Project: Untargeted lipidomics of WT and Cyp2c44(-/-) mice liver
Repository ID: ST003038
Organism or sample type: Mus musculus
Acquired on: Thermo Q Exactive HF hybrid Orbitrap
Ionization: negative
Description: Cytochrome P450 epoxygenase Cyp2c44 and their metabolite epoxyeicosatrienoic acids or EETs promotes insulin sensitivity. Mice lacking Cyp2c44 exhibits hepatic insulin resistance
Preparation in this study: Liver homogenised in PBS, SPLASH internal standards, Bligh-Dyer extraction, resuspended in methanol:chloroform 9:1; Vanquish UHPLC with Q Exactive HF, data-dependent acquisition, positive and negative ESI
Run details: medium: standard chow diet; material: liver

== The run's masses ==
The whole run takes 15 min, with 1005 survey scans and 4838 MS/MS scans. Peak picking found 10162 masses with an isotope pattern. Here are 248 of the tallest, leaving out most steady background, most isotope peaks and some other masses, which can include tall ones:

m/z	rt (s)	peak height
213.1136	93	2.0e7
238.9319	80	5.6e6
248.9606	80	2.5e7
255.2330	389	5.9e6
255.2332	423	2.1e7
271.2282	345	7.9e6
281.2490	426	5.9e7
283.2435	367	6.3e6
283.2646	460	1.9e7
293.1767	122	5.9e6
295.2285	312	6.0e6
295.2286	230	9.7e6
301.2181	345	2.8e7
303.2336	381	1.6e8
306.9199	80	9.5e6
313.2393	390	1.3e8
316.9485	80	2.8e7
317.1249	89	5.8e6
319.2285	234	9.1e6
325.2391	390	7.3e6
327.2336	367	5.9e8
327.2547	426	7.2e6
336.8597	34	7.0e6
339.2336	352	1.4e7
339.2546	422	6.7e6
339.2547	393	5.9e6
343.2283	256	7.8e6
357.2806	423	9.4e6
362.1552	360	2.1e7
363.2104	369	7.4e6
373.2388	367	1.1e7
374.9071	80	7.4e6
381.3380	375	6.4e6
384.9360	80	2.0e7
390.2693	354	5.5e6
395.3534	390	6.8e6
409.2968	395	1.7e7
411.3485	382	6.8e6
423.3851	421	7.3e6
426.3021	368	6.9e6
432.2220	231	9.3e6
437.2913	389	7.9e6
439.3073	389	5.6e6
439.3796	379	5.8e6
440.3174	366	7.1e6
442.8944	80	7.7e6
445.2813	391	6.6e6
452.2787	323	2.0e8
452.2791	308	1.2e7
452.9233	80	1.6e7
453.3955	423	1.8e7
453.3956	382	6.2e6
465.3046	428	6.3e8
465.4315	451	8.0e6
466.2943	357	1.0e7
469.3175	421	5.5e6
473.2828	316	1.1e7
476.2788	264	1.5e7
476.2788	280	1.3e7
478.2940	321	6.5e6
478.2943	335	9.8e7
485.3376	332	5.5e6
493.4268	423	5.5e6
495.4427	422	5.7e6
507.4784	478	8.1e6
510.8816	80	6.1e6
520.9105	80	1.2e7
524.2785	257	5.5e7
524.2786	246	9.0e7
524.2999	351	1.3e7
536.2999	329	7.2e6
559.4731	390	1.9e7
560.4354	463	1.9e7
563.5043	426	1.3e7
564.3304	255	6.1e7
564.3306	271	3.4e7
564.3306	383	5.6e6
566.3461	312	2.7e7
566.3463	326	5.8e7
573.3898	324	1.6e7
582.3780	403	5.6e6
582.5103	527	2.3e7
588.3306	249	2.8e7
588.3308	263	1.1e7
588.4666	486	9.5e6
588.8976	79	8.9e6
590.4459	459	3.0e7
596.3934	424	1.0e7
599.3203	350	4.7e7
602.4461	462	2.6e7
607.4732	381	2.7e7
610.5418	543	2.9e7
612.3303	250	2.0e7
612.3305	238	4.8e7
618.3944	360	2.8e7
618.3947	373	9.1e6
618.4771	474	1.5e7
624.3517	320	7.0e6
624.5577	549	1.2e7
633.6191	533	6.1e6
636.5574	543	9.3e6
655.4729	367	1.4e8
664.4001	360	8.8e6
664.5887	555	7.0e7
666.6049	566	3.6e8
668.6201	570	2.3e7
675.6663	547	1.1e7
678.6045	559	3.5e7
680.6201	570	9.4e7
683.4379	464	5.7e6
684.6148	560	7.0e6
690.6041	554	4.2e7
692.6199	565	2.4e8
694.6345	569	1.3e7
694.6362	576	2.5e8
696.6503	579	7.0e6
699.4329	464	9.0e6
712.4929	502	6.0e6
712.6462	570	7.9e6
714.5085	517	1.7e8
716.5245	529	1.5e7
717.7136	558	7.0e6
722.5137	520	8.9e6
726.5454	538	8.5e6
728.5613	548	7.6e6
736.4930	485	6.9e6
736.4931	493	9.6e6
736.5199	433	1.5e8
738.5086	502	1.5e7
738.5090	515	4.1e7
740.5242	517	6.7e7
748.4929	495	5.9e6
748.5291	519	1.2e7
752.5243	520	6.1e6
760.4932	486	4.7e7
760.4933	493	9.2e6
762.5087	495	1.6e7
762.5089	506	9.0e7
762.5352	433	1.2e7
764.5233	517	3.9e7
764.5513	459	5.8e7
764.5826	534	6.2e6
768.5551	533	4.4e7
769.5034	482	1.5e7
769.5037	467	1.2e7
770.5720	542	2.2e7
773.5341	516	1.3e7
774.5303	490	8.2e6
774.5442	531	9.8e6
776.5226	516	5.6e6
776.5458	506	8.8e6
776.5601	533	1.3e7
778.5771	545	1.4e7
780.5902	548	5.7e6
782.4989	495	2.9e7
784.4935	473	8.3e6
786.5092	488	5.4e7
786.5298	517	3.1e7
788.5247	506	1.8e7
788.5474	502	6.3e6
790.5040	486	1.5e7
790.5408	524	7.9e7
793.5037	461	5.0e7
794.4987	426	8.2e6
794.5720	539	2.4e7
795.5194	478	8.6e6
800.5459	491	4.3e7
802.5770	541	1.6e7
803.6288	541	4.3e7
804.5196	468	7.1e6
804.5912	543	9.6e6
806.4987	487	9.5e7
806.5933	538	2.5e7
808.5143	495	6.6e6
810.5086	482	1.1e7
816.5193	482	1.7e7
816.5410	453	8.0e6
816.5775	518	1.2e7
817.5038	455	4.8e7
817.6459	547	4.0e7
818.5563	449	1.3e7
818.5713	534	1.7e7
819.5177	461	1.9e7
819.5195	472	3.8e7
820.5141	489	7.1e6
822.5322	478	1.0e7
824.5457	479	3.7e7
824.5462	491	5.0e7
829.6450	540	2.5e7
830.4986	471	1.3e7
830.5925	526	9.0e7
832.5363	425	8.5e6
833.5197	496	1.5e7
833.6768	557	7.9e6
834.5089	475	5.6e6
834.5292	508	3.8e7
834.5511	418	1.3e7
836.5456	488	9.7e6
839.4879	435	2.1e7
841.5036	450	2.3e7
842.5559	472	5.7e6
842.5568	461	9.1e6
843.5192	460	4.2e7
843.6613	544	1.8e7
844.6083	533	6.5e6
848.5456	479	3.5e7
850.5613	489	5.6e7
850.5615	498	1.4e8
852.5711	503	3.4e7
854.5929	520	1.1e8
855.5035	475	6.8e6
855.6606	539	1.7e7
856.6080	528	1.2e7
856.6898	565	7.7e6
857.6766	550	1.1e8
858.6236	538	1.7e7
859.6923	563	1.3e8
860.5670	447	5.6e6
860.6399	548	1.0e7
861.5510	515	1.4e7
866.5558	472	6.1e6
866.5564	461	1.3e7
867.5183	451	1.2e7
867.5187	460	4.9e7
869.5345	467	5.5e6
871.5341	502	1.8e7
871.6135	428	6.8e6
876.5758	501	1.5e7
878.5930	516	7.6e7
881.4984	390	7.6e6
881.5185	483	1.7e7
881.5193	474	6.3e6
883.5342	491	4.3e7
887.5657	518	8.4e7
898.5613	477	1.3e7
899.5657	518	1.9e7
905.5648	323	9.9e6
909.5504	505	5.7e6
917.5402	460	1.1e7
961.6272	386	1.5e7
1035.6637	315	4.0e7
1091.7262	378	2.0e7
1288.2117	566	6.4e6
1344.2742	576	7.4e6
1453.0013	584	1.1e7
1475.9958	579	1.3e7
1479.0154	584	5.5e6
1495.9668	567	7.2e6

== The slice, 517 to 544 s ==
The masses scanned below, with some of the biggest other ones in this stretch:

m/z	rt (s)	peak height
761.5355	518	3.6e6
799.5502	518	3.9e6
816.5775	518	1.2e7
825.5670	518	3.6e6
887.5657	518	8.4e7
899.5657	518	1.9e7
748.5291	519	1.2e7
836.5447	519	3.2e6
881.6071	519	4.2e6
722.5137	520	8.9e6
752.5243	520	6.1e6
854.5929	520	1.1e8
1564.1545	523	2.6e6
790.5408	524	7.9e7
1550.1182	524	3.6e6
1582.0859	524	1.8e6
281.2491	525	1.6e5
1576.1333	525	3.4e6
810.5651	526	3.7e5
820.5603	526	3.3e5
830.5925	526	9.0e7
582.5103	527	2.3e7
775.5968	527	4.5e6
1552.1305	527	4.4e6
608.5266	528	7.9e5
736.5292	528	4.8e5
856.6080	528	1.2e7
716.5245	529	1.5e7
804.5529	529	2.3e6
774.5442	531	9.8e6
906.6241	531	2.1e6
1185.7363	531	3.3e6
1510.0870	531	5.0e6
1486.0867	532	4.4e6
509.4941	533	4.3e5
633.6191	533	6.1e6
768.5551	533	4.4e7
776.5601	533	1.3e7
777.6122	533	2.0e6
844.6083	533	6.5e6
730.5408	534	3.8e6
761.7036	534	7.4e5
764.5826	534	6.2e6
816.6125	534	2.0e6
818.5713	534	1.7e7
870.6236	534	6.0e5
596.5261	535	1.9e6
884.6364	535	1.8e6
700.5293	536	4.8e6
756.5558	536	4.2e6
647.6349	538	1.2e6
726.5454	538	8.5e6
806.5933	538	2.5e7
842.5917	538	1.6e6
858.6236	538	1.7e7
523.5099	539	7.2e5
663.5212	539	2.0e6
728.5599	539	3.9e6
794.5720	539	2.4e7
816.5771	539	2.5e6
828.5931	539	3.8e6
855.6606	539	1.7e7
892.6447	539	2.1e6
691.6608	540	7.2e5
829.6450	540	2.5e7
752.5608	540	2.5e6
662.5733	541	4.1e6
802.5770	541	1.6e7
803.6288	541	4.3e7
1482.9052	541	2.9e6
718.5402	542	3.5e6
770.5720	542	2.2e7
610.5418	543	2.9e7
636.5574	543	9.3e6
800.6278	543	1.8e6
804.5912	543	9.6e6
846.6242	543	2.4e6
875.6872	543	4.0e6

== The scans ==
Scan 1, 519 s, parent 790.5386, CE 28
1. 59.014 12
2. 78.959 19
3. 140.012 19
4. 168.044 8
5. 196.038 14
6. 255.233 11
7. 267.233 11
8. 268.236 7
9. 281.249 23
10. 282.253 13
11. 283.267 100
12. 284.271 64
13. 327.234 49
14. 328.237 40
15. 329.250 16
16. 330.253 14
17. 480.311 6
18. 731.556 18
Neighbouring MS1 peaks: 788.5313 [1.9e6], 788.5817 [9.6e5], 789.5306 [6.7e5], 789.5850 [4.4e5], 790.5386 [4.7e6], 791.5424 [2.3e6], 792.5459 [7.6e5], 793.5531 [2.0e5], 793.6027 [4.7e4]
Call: Lipid: PE 18:1_22:5 (C45H78NO8P, [M-H]-).
Annotated peaks:
- 59.014 C2H3O2-
- 78.959 O3P-
- 140.012 C2H7NO4P-
- 168.044 C4H11NO4P-
- 196.038 C5H11NO5P-
- 255.233 C16H31O2-
- 267.233 C17H31O2-
- 281.249 C18H33O2-
- 327.234 C22H31O2-
- 329.250 C22H33O2-

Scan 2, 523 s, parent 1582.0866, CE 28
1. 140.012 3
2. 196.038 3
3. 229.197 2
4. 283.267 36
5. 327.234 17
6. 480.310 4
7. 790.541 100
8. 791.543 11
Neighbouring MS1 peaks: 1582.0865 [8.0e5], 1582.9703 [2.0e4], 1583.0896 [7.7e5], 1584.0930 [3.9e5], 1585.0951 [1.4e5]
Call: Elutes with scan 1, and together they fit one molecule, C45H78NO8P, as [M-H]- there and [2M-H]- here. The ion is then C90H155N2O16P2-.

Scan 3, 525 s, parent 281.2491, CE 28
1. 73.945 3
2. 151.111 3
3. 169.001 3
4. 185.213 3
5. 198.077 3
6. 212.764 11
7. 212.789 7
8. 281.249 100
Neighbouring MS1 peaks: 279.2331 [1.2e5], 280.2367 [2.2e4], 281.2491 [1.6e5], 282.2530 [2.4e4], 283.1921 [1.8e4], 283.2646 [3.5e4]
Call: Best ion formula, uncertain: C18H33O2-. Possibly formed in the source.

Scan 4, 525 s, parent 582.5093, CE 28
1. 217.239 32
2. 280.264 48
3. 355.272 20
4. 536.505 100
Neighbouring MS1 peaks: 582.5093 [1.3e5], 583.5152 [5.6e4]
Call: Best ion formula, uncertain: C35H68NO5-. (p = 0.62).
Annotated peaks:
- 280.264 C18H34NO-
- 536.505 C34H66NO3- (CH2O2 lost)

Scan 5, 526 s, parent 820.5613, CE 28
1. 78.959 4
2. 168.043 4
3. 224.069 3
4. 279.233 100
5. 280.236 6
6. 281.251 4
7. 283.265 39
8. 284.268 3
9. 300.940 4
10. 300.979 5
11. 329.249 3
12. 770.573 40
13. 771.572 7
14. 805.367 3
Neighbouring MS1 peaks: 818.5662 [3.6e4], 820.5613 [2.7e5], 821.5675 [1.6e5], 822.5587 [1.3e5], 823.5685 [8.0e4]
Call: Best ion formula, uncertain: C44H84ClNO8P-. (p = 0.67).
Annotated peaks:
- 279.233 C18H31O2-
- 283.265 C18H35O2-

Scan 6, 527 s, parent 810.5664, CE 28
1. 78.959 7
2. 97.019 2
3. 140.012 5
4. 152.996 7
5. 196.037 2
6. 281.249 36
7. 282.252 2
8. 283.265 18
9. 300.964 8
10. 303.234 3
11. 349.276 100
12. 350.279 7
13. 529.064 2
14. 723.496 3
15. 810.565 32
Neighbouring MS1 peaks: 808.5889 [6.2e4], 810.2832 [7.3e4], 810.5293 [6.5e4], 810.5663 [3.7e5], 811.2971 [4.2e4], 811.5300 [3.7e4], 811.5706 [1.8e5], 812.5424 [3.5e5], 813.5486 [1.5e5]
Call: Best ion formula, uncertain: C45H81NO9P-. This ion alone may not settle the call. (p = 0.62).
Annotated peaks:
- 78.959 O3P-
- 140.012 C2H7NO4P-
- 152.996 C3H6O5P-
- 281.249 C18H33O2-
- 283.265 C18H35O2-
- 349.276 C22H37O3-
- 810.565 precursor

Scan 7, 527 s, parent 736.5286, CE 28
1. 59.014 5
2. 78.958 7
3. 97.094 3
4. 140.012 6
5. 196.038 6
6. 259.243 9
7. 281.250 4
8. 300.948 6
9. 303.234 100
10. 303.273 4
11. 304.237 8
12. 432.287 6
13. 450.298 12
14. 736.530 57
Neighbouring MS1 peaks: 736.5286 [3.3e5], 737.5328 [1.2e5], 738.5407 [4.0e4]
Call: Best ion formula, uncertain: C42H75NO7P-.
Annotated peaks:
- 59.014 C2H3O2-
- 78.958 O3P-
- 140.012 C2H7NO4P-
- 196.038 C5H11NO5P-
- 259.243 C19H31-
- 303.234 C20H31O2-
- 432.287 C22H43NO5P-
- 450.298 C22H45NO6P-
- 736.530 precursor

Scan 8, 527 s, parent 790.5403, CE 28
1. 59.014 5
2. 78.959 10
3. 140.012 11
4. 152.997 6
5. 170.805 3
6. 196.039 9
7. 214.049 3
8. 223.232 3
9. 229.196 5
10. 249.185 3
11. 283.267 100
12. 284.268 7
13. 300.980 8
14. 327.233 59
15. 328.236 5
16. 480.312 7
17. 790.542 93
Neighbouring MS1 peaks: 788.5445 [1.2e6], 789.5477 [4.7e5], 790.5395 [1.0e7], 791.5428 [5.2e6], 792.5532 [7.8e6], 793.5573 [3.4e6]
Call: Ion formula C45H77NO8P-; adduct and structure open.

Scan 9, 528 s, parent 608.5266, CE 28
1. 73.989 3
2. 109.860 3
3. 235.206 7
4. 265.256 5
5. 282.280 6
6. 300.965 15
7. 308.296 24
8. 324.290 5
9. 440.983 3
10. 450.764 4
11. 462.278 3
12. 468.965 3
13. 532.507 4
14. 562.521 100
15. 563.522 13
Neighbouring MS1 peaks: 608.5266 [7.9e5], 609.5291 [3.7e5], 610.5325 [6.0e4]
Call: Ion formula C37H70NO5-; adduct and structure open. A better scan would help confirm this. (p = 0.91).
Annotated peaks:
- 282.280 C18H36NO-
- 308.296 C20H38NO-
- 324.290 C20H38NO2-
- 562.521 C36H68NO3- (CH2O2 lost)

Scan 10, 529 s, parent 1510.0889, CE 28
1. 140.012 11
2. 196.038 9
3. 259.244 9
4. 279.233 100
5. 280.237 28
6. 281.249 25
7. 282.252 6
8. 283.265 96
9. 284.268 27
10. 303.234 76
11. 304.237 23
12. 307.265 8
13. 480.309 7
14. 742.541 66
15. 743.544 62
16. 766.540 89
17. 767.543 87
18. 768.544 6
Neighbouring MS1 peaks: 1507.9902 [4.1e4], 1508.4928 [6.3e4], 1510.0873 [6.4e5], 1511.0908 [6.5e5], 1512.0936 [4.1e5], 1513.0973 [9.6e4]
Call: Best ion formula, uncertain: C84H155N2O16P2-. This ion alone may not settle the call. Much of the strong signal is not assigned to this ion.

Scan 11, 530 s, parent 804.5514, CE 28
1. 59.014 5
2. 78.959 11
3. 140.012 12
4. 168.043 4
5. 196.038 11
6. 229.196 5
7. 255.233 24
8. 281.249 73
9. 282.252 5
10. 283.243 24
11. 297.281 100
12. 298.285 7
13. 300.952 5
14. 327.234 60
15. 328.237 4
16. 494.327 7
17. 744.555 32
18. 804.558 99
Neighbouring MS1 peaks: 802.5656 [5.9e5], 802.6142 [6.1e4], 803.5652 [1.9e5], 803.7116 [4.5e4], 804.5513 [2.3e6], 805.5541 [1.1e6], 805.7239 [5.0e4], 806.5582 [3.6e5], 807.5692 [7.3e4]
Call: Best ion formula, uncertain: C46H79NO8P-.
Annotated peaks:
- 59.014 C2H3O2-
- 78.959 O3P-
- 140.012 C2H7NO4P-
- 196.038 C5H11NO5P-
- 229.196 C17H25-
- 255.233 C16H31O2-
- 281.249 C18H33O2-
- 283.243 C21H31-
- 297.281 C19H37O2-
- 327.234 C22H31O2-
- 804.558 precursor

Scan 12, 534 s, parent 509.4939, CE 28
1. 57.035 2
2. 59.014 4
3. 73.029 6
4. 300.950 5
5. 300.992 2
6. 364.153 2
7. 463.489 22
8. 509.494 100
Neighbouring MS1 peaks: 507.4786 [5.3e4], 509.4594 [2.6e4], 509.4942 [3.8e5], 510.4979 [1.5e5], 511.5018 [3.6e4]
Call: Best ion formula, uncertain: C33H65O3-. (p = 0.88).
Annotated peaks:
- 57.035 C3H5O-
- 59.014 C2H3O2-
- 73.029 C3H5O2-
- 463.489 C32H63O- (CH2O2 lost)
- 509.494 precursor

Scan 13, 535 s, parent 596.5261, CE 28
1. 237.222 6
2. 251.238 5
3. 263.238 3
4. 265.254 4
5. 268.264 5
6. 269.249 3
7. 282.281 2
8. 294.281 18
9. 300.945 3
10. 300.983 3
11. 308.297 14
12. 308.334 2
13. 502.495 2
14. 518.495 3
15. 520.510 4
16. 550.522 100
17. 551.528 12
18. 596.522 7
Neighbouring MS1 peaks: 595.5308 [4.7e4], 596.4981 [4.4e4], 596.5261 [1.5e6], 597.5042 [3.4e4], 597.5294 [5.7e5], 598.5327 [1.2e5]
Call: Tentative: Cer 35:1;O2 (C35H69NO3, [M+HCOO]-).
Annotated peaks:
- 237.222 C16H29O-
- 251.238 C17H31O-
- 263.238 C18H31O-
- 268.264 C17H34NO-
- 269.249 C17H33O2-
- 294.281 C19H36NO-
- 518.495 C34H64NO2- (C2H6O3 lost)
- 520.510 C34H66NO2- (C2H4O3 lost)
- 550.522 C35H68NO3- (CH2O2 lost)
- 596.522 precursor

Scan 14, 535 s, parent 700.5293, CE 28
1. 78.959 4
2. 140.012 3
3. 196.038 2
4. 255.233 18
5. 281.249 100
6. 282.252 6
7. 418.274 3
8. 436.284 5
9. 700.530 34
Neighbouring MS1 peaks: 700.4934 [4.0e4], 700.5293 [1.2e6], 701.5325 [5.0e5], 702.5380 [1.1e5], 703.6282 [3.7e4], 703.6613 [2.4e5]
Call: Likely formula C39H76NO7P ([M-H]-, ion C39H75NO7P-). (p = 0.99).
Annotated peaks:
- 255.233 C16H31O2-
- 281.249 C18H33O2-
- 436.284 C21H43NO6P-
- 700.530 precursor

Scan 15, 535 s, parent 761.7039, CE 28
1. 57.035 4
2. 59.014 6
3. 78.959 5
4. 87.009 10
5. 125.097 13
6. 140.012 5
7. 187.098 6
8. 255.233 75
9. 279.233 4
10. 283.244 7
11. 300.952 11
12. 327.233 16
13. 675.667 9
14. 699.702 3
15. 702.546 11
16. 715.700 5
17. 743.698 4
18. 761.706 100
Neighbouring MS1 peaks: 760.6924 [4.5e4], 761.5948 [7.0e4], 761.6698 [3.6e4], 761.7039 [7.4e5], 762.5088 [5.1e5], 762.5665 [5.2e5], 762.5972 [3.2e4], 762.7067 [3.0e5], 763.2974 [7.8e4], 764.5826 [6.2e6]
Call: Best ion formula, uncertain: C49H93O5-. (p = 0.73).
Annotated peaks:
- 57.035 C3H5O-
- 59.014 C2H3O2-
- 87.009 C3H3O3-
- 125.097 C8H13O-
- 187.098 C9H15O4-
- 255.233 C16H31O2-
- 279.233 C18H31O2-
- 283.244 C21H31-
- 327.233 C22H31O2-
- 675.667 C45H87O3- (C4H6O2 lost)
- 699.702 C48H91O2- (CH2O3 lost)
- 715.700 C48H91O3- (CH2O2 lost)
- 761.706 precursor

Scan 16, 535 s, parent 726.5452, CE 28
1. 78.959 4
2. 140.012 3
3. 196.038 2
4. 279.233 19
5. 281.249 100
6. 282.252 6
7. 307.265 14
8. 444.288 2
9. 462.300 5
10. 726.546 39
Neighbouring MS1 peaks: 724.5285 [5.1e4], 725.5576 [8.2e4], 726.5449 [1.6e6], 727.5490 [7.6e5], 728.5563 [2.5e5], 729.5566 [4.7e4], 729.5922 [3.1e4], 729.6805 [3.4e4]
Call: [M-H]- of PE O-36:3, C41H78NO7P. (p = 0.95).
Annotated peaks:
- 78.959 O3P-
- 279.233 C18H31O2-
- 281.249 C18H33O2-
- 307.265 C20H35O2-
- 462.300 C23H45NO6P-
- 726.546 precursor

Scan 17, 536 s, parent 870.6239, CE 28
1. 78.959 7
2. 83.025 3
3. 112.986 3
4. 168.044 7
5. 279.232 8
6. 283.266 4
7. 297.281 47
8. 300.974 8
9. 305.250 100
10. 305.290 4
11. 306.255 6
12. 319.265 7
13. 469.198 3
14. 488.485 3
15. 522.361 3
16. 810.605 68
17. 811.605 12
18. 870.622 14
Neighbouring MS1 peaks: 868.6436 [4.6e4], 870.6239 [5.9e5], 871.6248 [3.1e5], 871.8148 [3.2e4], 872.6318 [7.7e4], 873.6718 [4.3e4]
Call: [M+HCOO]- of PC 19:0_20:3, C47H88NO8P (rule-based lipid annotation). Chain lengths come from the fragments; sn-positions and double-bond positions are open.
Annotated peaks:
- 78.959 O3P-
- 168.044 C4H11NO4P-
- 279.232 C18H31O2-
- 283.266 C18H35O2-
- 297.281 C19H37O2-
- 305.250 C20H33O2-
- 319.265 C21H35O2-
- 810.605 C46H85NO8P- (C2H4O2 lost)
- 870.622 precursor

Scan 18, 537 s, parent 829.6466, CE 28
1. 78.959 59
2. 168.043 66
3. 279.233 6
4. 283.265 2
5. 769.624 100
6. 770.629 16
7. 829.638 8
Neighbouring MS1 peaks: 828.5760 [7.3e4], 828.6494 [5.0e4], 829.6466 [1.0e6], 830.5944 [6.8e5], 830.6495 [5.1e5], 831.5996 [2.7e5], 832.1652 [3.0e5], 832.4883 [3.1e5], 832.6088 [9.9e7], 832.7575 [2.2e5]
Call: SM 40:2;O2, C45H89N2O6P, [M+HCOO]-; sphingomyelin by its class-specific fragments.
Annotated peaks:
- 78.959 O3P-
- 168.043 C4H11NO4P-
- 279.233 C18H31O2-
- 769.624 C44H86N2O6P- (C2H4O2 lost)
- 829.638 precursor

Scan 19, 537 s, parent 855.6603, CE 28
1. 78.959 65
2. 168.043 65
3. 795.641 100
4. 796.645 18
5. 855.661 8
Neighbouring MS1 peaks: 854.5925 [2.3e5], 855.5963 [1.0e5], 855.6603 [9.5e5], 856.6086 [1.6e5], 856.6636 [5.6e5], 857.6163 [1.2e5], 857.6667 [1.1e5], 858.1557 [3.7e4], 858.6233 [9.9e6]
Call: [M+HCOO]- of SM 42:3;O2, C47H91N2O6P (rule-based lipid annotation). Only the total of carbons and double bonds is known.
Annotated peaks:
- 78.959 O3P-
- 168.043 C4H11NO4P-
- 795.641 C46H88N2O6P- (C2H4O2 lost)
- 855.661 precursor

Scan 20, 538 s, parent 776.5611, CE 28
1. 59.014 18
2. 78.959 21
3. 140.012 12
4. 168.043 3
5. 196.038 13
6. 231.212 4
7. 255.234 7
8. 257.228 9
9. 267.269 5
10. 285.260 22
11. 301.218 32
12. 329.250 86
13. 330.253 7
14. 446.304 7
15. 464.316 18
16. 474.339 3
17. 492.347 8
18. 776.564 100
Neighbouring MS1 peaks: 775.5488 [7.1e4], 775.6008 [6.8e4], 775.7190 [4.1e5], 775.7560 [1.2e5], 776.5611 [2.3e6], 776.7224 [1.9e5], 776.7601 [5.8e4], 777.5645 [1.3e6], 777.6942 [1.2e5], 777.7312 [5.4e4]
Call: Likely formula C45H80NO7P ([M-H]-, ion C45H79NO7P-). (p = 0.95).
Annotated peaks:
- 59.014 C2H3O2-
- 78.959 O3P-
- 140.012 C2H7NO4P-
- 196.038 C5H11NO5P-
- 231.212 C17H27-
- 255.234 C16H31O2-
- 257.228 C19H29-
- 267.269 C18H35O-
- 285.260 C21H33-
- 301.218 C20H29O2-
- 329.250 C22H33O2-
- 446.304 C23H45NO5P-
- 464.316 C23H47NO6P-
- 492.347 C25H51NO6P-
- 776.564 precursor

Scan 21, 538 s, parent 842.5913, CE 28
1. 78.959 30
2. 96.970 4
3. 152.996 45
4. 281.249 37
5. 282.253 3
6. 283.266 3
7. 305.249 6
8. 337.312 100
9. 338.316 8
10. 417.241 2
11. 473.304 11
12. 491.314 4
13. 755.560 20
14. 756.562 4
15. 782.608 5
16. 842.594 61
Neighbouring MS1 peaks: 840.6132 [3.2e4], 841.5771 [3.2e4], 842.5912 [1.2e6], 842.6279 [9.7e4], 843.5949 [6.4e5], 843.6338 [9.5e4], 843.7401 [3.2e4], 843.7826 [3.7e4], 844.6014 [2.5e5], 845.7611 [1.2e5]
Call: The fragments point to phosphatidylserine: PS 18:1_22:1, C46H86NO10P, [M-H]-.
Annotated peaks:
- 78.959 O3P-
- 152.996 C3H6O5P-
- 281.249 C18H33O2-
- 305.249 C20H33O2-
- 337.312 C22H41O2-
- 473.304 C25H46O6P-
- 491.314 C25H48O7P-
- 755.560 C43H80O8P- (C3H5NO2 lost)
- 842.594 precursor

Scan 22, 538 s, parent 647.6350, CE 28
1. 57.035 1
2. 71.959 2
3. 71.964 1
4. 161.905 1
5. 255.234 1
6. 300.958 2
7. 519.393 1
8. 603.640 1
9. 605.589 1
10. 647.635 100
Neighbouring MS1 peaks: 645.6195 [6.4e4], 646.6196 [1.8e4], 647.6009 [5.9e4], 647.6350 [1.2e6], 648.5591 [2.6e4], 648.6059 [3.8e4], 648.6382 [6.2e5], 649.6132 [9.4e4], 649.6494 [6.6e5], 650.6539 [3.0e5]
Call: Likely inorganic or metal-containing ion. (p = 0.65)

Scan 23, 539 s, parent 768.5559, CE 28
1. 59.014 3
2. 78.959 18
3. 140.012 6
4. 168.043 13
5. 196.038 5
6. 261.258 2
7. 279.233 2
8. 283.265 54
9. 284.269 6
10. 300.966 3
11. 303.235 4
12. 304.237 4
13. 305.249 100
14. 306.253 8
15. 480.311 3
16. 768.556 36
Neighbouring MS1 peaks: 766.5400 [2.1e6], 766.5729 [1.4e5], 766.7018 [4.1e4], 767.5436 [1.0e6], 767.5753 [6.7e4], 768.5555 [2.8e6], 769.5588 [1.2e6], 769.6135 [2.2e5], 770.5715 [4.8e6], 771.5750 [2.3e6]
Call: Fragments are those of a phosphatidylethanolamine. Mass fits PE 18:0_20:3, C43H80NO8P, as [M-H]-.
Annotated peaks:
- 78.959 O3P-
- 140.012 C2H7NO4P-
- 168.043 C4H11NO4P-
- 196.038 C5H11NO5P-
- 283.265 C18H35O2-
- 305.249 C20H33O2-
- 768.556 precursor

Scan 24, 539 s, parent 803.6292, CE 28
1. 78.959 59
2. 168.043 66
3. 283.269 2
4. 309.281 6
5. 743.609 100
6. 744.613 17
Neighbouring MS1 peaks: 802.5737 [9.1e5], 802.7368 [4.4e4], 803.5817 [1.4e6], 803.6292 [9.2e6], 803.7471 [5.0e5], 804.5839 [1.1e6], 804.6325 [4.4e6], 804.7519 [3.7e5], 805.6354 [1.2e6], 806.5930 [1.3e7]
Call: sphingomyelin; SM 38:1;O2; C43H87N2O6P; [M+HCOO]-.
Annotated peaks:
- 78.959 O3P-
- 168.043 C4H11NO4P-
- 309.281 C20H37O2-
- 743.609 C42H84N2O6P- (C2H4O2 lost)

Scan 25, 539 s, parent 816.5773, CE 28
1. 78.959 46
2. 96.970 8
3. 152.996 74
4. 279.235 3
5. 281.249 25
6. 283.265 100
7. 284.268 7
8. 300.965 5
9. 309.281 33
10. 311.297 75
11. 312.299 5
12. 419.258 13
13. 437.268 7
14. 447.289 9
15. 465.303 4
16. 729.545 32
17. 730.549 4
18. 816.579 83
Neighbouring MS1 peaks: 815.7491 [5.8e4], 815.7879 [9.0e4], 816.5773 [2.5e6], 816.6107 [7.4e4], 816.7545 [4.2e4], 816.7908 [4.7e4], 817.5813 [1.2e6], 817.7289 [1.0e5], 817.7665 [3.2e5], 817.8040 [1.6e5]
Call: phosphatidylserine; PS 38:1; C44H84NO10P; [M-H]-.
Annotated peaks:
- 78.959 O3P-
- 96.970 H2O4P-
- 152.996 C3H6O5P-
- 281.249 C18H33O2-
- 283.265 C18H35O2-
- 309.281 C20H37O2-
- 311.297 C20H39O2-
- 437.268 C21H42O7P-
- 447.289 C23H44O6P-
- 729.545 C41H78O8P- (C3H5NO2 lost)
- 816.579 precursor

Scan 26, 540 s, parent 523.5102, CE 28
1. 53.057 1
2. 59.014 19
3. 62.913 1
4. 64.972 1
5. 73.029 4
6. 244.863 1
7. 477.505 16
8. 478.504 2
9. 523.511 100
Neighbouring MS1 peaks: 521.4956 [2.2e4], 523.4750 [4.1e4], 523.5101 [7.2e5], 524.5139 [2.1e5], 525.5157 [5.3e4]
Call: Ion formula C34H67O3-; adduct and structure open. (p = 0.99).
Annotated peaks:
- 59.014 C2H3O2-
- 73.029 C3H5O2-
- 477.505 C33H65O- (CH2O2 lost)
- 523.511 precursor

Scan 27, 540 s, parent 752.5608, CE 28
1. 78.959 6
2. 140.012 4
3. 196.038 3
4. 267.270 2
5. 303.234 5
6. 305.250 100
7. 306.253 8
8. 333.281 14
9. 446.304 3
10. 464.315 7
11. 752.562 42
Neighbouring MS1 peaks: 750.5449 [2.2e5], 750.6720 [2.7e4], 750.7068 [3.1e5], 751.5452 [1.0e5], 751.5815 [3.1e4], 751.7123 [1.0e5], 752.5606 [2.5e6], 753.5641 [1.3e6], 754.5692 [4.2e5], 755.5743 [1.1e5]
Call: Likely formula C43H80NO7P ([M-H]-, ion C43H79NO7P-). (p = 0.98).
Annotated peaks:
- 78.959 O3P-
- 140.012 C2H7NO4P-
- 303.234 C20H31O2-
- 305.250 C20H33O2-
- 333.281 C22H37O2-
- 464.315 C23H47NO6P-
- 752.562 precursor

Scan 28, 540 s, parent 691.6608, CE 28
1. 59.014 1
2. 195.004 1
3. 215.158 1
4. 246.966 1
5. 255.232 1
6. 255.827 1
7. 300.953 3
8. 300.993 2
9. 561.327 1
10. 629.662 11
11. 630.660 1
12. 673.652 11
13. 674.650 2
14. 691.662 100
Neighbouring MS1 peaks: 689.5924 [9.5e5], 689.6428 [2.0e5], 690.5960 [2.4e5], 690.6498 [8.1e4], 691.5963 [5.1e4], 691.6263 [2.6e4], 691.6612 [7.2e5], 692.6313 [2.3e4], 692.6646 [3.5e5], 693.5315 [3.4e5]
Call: Best ion formula, uncertain: C45H87O4-. (p = 0.87).
Annotated peaks:
- 59.014 C2H3O2-
- 629.662 C44H85O- (CH2O3 lost)
- 673.652 C45H85O3- (H2O lost)
- 691.662 precursor

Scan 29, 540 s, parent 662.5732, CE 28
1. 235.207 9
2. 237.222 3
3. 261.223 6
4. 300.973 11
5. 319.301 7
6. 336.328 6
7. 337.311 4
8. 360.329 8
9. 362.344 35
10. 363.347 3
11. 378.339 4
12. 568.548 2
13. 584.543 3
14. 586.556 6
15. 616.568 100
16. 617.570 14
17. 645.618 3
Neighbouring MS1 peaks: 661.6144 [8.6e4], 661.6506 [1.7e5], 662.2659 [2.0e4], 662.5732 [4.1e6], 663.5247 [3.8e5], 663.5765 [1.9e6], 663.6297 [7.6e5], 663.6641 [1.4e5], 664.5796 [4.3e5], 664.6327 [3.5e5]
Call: Ion formula C41H76NO5-; adduct and structure open. (p = 1.00).
Annotated peaks:
- 235.207 C16H27O-
- 261.223 C18H29O-
- 319.301 C22H39O-
- 336.328 C22H42NO-
- 337.311 C22H41O2-
- 362.344 C24H44NO-
- 586.556 C39H72NO2- (C2H4O3 lost)
- 616.568 C40H74NO3- (CH2O2 lost)

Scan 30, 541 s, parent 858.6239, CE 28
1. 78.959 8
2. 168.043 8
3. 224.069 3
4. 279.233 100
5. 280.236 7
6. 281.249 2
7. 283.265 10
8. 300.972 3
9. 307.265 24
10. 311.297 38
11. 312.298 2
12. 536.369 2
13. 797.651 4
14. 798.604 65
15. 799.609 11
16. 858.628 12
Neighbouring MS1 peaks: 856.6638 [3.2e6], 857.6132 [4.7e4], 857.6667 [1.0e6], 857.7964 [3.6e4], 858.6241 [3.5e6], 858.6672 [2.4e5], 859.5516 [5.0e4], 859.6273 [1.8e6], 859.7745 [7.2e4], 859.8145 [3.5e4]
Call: PC 18:2_20:0, C46H88NO8P, [M+HCOO]-; phosphatidylcholine by its class-specific fragments. Double-bond positions are not determined.
Annotated peaks:
- 78.959 O3P-
- 168.043 C4H11NO4P-
- 279.233 C18H31O2-
- 283.265 C18H35O2-
- 307.265 C20H35O2-
- 311.297 C20H39O2-
- 798.604 C45H85NO8P- (C2H4O2 lost)
- 858.628 precursor

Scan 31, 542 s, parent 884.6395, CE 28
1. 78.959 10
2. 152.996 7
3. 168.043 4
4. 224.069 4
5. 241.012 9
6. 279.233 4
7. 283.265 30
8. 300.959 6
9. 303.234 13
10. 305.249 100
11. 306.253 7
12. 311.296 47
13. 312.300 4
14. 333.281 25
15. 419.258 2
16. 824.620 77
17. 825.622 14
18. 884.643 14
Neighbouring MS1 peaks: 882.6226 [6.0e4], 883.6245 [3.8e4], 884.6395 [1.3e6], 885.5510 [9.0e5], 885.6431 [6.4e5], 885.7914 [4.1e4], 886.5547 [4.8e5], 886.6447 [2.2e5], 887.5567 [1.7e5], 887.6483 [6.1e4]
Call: PC 40:3, C48H90NO8P, [M+HCOO]-; phosphatidylcholine by its class-specific fragments.
Annotated peaks:
- 78.959 O3P-
- 152.996 C3H6O5P-
- 241.012 C6H10O8P-
- 279.233 C18H31O2-
- 283.265 C18H35O2-
- 303.234 C20H31O2-
- 305.249 C20H33O2-
- 311.296 C20H39O2-
- 333.281 C22H37O2-
- 824.620 C47H87NO8P- (C2H4O2 lost)
- 884.643 precursor

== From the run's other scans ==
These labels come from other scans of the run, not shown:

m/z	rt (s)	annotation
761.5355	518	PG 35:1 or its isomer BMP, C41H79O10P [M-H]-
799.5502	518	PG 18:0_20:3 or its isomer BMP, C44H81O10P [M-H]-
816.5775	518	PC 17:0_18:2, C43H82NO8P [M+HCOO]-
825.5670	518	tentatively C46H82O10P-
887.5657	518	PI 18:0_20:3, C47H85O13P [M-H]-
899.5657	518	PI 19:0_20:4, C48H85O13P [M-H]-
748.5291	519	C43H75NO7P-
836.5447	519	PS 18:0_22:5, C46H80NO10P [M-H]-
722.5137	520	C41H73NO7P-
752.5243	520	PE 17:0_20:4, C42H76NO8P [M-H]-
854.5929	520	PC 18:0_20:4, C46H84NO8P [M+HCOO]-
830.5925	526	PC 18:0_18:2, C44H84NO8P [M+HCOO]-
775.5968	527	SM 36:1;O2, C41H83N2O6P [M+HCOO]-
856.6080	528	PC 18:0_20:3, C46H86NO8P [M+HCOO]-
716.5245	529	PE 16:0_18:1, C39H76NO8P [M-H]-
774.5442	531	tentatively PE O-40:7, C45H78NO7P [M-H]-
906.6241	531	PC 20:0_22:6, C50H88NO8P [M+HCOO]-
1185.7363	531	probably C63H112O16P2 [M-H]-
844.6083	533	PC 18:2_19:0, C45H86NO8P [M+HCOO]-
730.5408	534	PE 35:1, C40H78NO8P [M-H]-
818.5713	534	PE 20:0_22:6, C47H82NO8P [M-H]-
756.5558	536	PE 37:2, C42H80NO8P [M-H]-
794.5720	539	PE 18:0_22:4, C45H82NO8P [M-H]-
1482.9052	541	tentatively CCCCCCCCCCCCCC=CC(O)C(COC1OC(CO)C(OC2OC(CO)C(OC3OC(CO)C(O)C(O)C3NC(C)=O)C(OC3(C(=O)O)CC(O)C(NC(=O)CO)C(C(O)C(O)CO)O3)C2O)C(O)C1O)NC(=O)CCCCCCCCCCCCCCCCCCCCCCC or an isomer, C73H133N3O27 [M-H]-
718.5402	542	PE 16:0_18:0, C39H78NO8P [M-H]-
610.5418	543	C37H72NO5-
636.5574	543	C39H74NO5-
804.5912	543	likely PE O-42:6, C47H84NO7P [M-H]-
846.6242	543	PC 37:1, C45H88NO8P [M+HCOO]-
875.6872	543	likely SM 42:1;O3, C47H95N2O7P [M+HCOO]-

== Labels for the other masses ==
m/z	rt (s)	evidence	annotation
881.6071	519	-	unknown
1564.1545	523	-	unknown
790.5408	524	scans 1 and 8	PE 18:1_22:5, C45H78NO8P [M-H]-
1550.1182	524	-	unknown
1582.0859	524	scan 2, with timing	probably [2M-H]- of the molecule that gives 790.5408 (PE 18:1_22:5)
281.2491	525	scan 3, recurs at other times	tentatively C18H33O2- (perhaps background, or a peak's tail)
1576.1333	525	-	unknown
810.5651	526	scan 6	tentatively C45H81NO9P-
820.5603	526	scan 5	tentatively C44H84ClNO8P-
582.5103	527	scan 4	tentatively C35H68NO5-
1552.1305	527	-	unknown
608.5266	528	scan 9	probably C37H70NO5-
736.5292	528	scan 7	tentatively C42H75NO7P-
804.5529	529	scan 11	tentatively C46H79NO8P-
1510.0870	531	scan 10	tentatively C84H155N2O16P2- (the spectrum may be mixed)
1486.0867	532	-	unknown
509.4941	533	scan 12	tentatively C33H65O3-
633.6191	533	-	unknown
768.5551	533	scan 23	PE 18:0_20:3, C43H80NO8P [M-H]-
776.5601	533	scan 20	probably C45H80NO7P [M-H]-
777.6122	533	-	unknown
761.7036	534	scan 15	tentatively C49H93O5-
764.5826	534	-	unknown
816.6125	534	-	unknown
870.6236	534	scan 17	PC 19:0_20:3, C47H88NO8P [M+HCOO]-
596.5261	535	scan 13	tentatively Cer 35:1;O2 or an isomer, C35H69NO3 [M+HCOO]-
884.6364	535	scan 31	PC 40:3, C48H90NO8P [M+HCOO]-
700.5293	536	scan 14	probably C39H76NO7P [M-H]-
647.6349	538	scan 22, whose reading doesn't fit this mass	unknown
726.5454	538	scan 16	PE O-36:3, C41H78NO7P [M-H]-
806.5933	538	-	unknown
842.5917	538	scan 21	PS 18:1_22:1, C46H86NO10P [M-H]-
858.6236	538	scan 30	PC 18:2_20:0, C46H88NO8P [M+HCOO]-
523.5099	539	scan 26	C34H67O3-
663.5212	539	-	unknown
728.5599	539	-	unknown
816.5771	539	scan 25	PS 38:1, C44H84NO10P [M-H]-
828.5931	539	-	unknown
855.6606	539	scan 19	SM 42:3;O2, C47H91N2O6P [M+HCOO]-
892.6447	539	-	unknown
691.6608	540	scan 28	tentatively C45H87O4-
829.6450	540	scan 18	SM 40:2;O2, C45H89N2O6P [M+HCOO]-
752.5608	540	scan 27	probably C43H80NO7P [M-H]-
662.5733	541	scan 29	C41H76NO5-
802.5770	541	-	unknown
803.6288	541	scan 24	SM 38:1;O2, C43H87N2O6P [M+HCOO]-
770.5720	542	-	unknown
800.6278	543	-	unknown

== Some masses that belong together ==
- At 524 s, 2 masses probably come from one molecule, PE 18:1_22:5 (C45H78NO8P): 790.5408 [M-H]- and 1582.0859 [2M-H]-.